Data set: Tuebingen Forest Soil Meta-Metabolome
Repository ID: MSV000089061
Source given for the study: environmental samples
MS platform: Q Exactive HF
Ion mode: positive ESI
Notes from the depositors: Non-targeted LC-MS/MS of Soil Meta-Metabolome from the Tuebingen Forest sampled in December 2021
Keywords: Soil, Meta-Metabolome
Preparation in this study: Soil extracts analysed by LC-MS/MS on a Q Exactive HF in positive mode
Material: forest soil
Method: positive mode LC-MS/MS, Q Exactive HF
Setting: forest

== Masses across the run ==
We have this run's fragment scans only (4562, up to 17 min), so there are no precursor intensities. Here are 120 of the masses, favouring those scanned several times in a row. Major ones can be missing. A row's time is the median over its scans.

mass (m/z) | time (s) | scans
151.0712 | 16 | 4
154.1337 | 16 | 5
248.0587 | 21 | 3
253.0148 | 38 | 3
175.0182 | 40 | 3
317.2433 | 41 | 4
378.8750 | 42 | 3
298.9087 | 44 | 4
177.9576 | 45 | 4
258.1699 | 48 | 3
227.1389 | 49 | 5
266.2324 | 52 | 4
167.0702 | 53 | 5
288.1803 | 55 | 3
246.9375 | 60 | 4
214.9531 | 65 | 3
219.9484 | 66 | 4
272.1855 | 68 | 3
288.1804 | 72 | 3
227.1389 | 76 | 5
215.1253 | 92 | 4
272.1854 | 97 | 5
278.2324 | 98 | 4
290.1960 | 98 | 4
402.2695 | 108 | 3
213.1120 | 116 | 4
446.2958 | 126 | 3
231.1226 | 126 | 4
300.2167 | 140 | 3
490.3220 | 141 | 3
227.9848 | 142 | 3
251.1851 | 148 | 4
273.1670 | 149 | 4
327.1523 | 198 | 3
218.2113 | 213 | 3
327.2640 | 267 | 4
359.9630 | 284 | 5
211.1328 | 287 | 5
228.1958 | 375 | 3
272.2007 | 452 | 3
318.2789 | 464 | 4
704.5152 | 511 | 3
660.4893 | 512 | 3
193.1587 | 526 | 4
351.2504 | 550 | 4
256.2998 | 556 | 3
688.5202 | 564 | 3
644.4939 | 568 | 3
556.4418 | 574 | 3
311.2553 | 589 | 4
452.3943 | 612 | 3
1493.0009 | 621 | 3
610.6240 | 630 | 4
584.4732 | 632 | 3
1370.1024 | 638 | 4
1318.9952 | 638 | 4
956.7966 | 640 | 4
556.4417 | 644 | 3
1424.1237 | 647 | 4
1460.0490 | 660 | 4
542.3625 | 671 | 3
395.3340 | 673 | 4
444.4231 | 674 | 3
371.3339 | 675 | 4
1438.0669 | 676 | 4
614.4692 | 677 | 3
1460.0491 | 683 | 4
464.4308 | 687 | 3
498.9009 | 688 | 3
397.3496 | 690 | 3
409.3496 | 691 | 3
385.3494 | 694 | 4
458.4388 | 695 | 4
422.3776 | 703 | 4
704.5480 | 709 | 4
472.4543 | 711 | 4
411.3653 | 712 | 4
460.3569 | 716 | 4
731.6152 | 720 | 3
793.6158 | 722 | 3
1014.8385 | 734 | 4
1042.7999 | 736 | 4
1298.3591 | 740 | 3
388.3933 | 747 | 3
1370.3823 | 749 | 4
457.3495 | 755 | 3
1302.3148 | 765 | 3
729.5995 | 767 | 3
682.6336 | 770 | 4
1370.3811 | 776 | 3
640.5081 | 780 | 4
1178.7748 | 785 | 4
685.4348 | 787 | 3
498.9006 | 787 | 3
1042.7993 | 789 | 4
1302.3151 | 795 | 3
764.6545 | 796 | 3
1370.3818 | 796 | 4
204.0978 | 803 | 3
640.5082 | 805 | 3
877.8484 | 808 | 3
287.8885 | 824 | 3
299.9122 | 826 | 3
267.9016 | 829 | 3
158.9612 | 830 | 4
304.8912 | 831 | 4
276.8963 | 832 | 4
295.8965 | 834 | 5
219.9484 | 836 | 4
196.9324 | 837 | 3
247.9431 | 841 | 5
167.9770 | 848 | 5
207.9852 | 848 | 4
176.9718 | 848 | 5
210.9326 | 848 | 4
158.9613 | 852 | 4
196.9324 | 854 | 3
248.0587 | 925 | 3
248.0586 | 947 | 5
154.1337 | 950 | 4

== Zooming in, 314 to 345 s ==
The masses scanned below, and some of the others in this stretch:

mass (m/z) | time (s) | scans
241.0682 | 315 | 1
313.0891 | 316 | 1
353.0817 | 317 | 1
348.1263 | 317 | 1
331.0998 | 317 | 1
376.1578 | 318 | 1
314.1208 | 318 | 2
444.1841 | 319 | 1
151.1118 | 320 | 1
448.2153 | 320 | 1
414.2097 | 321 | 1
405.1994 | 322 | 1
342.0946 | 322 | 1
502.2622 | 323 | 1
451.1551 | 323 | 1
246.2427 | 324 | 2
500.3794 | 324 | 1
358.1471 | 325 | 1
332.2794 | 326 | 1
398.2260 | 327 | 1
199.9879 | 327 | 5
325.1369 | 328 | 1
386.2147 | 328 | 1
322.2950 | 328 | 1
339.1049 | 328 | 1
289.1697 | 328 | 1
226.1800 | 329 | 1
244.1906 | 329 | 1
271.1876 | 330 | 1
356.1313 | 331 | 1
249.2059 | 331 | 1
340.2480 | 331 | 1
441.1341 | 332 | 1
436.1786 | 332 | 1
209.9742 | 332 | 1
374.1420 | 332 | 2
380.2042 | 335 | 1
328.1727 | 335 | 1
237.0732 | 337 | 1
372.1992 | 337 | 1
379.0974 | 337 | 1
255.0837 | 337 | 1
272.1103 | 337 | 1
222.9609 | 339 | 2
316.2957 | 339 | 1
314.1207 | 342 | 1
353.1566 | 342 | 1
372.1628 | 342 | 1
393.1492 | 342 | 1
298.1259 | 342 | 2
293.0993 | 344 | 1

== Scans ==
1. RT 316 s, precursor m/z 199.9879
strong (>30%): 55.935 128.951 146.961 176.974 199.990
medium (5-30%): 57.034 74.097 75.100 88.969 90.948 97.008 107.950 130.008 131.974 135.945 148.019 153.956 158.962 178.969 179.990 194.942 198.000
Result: Likely inorganic or metal-containing ion.

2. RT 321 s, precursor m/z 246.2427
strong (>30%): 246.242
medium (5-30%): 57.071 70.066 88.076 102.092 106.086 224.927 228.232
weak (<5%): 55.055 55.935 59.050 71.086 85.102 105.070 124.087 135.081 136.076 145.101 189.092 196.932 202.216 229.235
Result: Peaks explained: 228.232 C14H30NO+, 71.086 C5H11+, 57.071 C4H9+. The ion is C14H32NO2+.

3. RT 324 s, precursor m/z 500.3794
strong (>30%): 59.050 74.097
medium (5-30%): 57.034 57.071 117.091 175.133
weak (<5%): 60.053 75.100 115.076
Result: Peaks explained: 117.091 C6H13O2+, 59.050 C3H7O+, 57.071 C4H9+. The ion is C24H54NO9+.

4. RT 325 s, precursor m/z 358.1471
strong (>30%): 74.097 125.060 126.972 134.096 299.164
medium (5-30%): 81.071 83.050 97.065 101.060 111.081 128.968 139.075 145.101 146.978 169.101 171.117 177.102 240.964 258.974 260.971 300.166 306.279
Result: Tentative formulas, best first: C20H24NO3S+, score 0.52. Assuming C20H24NO3S+: peaks explained: 171.117 C13H15+, 134.096 C9H12N+, 125.060 C7H9O2+, 74.097 C4H12N+. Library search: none.

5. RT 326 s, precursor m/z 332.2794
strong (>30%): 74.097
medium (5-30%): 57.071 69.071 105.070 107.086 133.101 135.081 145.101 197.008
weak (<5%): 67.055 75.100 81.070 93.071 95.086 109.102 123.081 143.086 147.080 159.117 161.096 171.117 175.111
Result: Fragments: 135.081 C9H11O+, 107.086 C8H11+, 105.070 C8H9+, 74.097 C4H12N+, 69.071 C5H9+, 57.071 C4H9+. Ion formula probably C18H38NO4+.

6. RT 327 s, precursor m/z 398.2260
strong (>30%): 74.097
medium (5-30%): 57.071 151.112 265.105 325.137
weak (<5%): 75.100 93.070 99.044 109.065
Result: Fragments with one fitting formula: 151.112 C10H15O+, 74.097 C4H12N+, 57.071 C4H9+. Tentative formulas, best first: C23H32N3OS+, score 0.50. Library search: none.

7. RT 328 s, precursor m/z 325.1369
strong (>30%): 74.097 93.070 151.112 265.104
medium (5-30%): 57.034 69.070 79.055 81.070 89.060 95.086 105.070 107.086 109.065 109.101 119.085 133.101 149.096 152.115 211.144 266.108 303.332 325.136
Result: Fragments with one fitting formula: 133.101 C10H13+, 109.101 C8H13+, 107.086 C8H11+, 93.070 C7H9+, 74.097 C4H12N+. Formula: undetermined. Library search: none.

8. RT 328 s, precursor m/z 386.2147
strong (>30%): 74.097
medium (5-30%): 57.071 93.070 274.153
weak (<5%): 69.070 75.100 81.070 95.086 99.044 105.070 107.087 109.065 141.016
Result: Tentative formulas, best first: C17H33NNaO7+, score 0.64; C23H32NO2S+, score 0.29. If right, neutral C17H33NO7, [M+Na]+. Assuming C17H33NNaO7+: assigned product ions: 74.097 C4H12N+, 57.071 C4H9+. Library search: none.

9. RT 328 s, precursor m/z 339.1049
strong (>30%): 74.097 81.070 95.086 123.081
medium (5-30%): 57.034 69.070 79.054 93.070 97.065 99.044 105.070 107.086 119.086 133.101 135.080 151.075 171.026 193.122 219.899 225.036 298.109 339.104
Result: Fragments with one fitting formula: 123.081 C8H11O+, 105.070 C8H9+, 95.086 C7H11+, 81.070 C6H9+, 74.097 C4H12N+. Formula: undetermined. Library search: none.

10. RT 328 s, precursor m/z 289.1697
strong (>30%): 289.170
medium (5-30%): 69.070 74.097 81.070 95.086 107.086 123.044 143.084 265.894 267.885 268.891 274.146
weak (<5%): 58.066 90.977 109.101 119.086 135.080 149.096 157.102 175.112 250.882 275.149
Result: Fragments with one fitting formula: 107.086 C8H11+, 95.086 C7H11+, 81.070 C6H9+, 74.097 C4H12N+, 69.070 C5H9+. Formula: undetermined. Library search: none.

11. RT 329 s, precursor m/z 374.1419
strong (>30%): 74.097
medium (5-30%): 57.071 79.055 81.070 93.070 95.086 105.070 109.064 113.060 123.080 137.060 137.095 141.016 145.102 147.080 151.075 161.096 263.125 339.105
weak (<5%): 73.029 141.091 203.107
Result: Mass differences fit H2O + NH3 to 339.105. Fragments with one fitting formula: 123.080 C8H11O+, 105.070 C8H9+, 95.086 C7H11+, 81.070 C6H9+, 74.097 C4H12N+. Formula: undetermined. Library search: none.

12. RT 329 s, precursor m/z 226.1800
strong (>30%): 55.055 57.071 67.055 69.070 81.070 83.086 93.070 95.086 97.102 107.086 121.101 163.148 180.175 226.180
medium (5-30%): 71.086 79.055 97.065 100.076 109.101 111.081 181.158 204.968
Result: Assigned product ions: 180.175 C12H22N+, 163.148 C12H19+, 97.102 C7H13+, 95.086 C7H11+, 83.086 C6H11+, 81.070 C6H9+. The ion is C13H24NO2+.
Chance of each structure:
13-amino-13-oxotridecanoic acid, NC(=O)CCCCCCCCCCCC(=O)O as [M+H-H2O]+ (in silico) (0.09)
azacyclotetradecane-2,14-dione, O=C1CCCCCCCCCCCC(=O)N1 as [M+H]+ (0.03)
12-(methylamino)-12-oxododecanoic acid, CNC(=O)CCCCCCCCCCC(=O)O as [M+H-H2O]+ (0.03)
something else (0.85)

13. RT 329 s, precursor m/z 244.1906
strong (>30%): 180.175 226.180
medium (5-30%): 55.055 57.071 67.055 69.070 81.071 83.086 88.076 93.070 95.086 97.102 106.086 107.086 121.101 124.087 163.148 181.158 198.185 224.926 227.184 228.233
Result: Fragment formulas: 226.180 C13H24NO2+, 180.175 C12H22N+. Likely formula C13H25NO3 ([M+H]+, ion C13H26NO3+).
Chance of each structure for C13H25NO3 [M+H]+:
13-amino-13-oxotridecanoic acid, NC(=O)CCCCCCCCCCCC(=O)O (in silico) (0.21)
something else (0.79)

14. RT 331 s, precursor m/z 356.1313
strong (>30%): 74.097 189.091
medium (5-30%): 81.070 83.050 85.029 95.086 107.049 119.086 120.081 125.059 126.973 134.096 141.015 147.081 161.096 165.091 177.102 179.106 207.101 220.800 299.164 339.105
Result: Fragments with one fitting formula: 147.081 C10H11O+, 119.086 C9H11+, 107.049 C7H7O+, 95.086 C7H11+, 74.097 C4H12N+. Formula: undetermined. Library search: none.

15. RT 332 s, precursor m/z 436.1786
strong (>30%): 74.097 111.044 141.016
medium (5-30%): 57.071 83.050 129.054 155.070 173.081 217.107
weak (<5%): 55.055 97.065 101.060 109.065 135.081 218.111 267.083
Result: Fragments with one fitting formula: 111.044 C6H7O2+, 83.050 C5H7O+, 74.097 C4H12N+. Formula: undetermined. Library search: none.

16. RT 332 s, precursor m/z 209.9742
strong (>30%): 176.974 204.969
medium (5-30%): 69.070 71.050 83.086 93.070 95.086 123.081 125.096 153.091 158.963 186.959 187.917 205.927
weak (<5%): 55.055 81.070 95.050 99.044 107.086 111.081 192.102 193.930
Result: Formula: undetermined. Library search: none.

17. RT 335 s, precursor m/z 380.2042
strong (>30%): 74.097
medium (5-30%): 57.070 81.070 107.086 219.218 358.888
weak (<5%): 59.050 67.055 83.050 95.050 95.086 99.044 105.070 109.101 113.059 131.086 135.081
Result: Fragments with one fitting formula: 107.086 C8H11+, 81.070 C6H9+, 74.097 C4H12N+, 57.070 C4H9+. Tentative formulas, best first: C24H30NOS+, score 0.18; C18H31NNaO6+, score 0.09. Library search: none.

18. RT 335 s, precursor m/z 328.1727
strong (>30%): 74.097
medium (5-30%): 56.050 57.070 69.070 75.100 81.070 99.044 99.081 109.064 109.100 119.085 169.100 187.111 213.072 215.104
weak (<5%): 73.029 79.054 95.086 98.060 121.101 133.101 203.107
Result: Fragments with one fitting formula: 99.044 C5H7O2+, 81.070 C6H9+, 74.097 C4H12N+, 57.070 C4H9+, 56.050 C3H6N+. Tentative formulas, best first: C20H26NOS+, score 0.33. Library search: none.

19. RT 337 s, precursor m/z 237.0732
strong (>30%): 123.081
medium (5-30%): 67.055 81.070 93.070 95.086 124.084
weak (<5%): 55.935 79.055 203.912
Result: Fragments with one fitting formula: 123.081 C8H11O+, 95.086 C7H11+, 93.070 C7H9+, 81.070 C6H9+, 67.055 C5H7+. Tentative formulas, best first: C10H14NaO5+, score 0.11. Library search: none.

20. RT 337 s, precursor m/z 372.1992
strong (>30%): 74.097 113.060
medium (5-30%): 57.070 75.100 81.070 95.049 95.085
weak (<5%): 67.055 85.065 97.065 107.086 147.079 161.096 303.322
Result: Tentative formulas, best first: C16H31NNaO7+, score 0.64; C22H30NO2S+, score 0.35. If right, neutral C16H31NO7, [M+Na]+. Assuming C16H31NNaO7+: fragment formulas: 113.060 C6H9O2+, 95.049 C6H7O+, 74.097 C4H12N+, 57.070 C4H9+. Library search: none.

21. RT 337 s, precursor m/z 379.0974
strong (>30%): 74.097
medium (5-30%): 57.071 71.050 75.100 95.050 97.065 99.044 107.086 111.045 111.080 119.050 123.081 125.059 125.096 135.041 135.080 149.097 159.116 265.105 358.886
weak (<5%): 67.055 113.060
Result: Fragments with one fitting formula: 125.096 C8H13O+, 99.044 C5H7O2+, 74.097 C4H12N+, 71.050 C4H7O+, 57.071 C4H9+. Formula: undetermined. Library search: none.

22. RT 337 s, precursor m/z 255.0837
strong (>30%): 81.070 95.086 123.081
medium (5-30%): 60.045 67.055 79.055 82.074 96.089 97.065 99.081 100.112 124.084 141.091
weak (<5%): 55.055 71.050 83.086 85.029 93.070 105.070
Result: Fragments with one fitting formula: 123.081 C8H11O+, 95.086 C7H11+, 81.070 C6H9+, 79.055 C6H7+, 67.055 C5H7+. Formula: undetermined. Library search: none.

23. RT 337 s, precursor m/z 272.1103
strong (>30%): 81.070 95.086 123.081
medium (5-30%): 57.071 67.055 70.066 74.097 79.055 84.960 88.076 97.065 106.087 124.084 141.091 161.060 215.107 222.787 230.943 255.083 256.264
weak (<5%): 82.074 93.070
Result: Tentative formulas, best first: C16H18NOS+, score 0.58; C10H19NNaO6+, score 0.17. If right, neutral C16H17NOS, [M+H]+. Assuming C16H18NOS+: fragment formulas: 123.081 C8H11O+, 95.086 C7H11+, 88.076 C4H10NO+, 81.070 C6H9+. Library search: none.

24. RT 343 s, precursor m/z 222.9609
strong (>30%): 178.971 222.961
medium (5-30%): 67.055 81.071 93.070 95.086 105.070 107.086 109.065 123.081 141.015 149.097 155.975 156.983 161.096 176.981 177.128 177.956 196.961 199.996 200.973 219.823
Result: Mass differences fit CO2 to 178.971. Formula: undetermined. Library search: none.

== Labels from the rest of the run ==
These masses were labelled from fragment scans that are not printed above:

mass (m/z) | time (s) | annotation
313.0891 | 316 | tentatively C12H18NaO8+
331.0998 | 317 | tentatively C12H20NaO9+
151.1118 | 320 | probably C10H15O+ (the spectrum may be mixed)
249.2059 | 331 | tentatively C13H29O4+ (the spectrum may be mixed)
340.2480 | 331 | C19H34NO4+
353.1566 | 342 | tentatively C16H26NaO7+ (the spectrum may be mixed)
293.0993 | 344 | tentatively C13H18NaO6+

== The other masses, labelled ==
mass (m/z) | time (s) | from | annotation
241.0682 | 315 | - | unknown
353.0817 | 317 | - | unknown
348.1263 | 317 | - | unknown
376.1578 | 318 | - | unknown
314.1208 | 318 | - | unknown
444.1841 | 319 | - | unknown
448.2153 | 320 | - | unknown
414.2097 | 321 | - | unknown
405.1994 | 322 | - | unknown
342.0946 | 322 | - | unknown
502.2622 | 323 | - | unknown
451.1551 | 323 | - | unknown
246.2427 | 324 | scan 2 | C14H32NO2+
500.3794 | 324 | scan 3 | C24H54NO9+
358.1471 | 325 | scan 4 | unknown
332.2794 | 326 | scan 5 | tentatively C18H38NO4+
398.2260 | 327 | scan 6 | unknown
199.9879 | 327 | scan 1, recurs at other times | probably an inorganic or metal-containing ion (perhaps background, or a peak's tail)
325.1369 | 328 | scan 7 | unknown
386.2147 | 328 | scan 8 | unknown
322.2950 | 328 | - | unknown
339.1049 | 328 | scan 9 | unknown
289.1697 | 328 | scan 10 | unknown
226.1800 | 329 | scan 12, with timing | probably [M+H-H2O]+ of the molecule that gives 244.1906 (C13H25NO3)
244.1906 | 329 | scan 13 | probably C13H25NO3 [M+H]+
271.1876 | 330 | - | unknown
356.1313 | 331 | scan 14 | unknown
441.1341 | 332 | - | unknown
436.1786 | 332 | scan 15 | unknown
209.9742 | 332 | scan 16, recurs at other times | unknown (perhaps background, or a peak's tail)
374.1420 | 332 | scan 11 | unknown
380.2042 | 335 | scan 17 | unknown
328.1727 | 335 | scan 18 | unknown
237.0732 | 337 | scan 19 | unknown
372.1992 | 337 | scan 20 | unknown
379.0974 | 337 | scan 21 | unknown
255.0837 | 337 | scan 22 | unknown
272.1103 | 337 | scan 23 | unknown
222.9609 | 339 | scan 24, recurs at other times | unknown (perhaps background, or a peak's tail)
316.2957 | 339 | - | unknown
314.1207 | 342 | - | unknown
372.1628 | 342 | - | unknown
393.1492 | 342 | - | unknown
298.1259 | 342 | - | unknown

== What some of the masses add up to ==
- At 329 s, 2 masses probably come from one molecule, C13H25NO3: 244.1906 [M+H]+ and 226.1800 [M+H-H2O]+.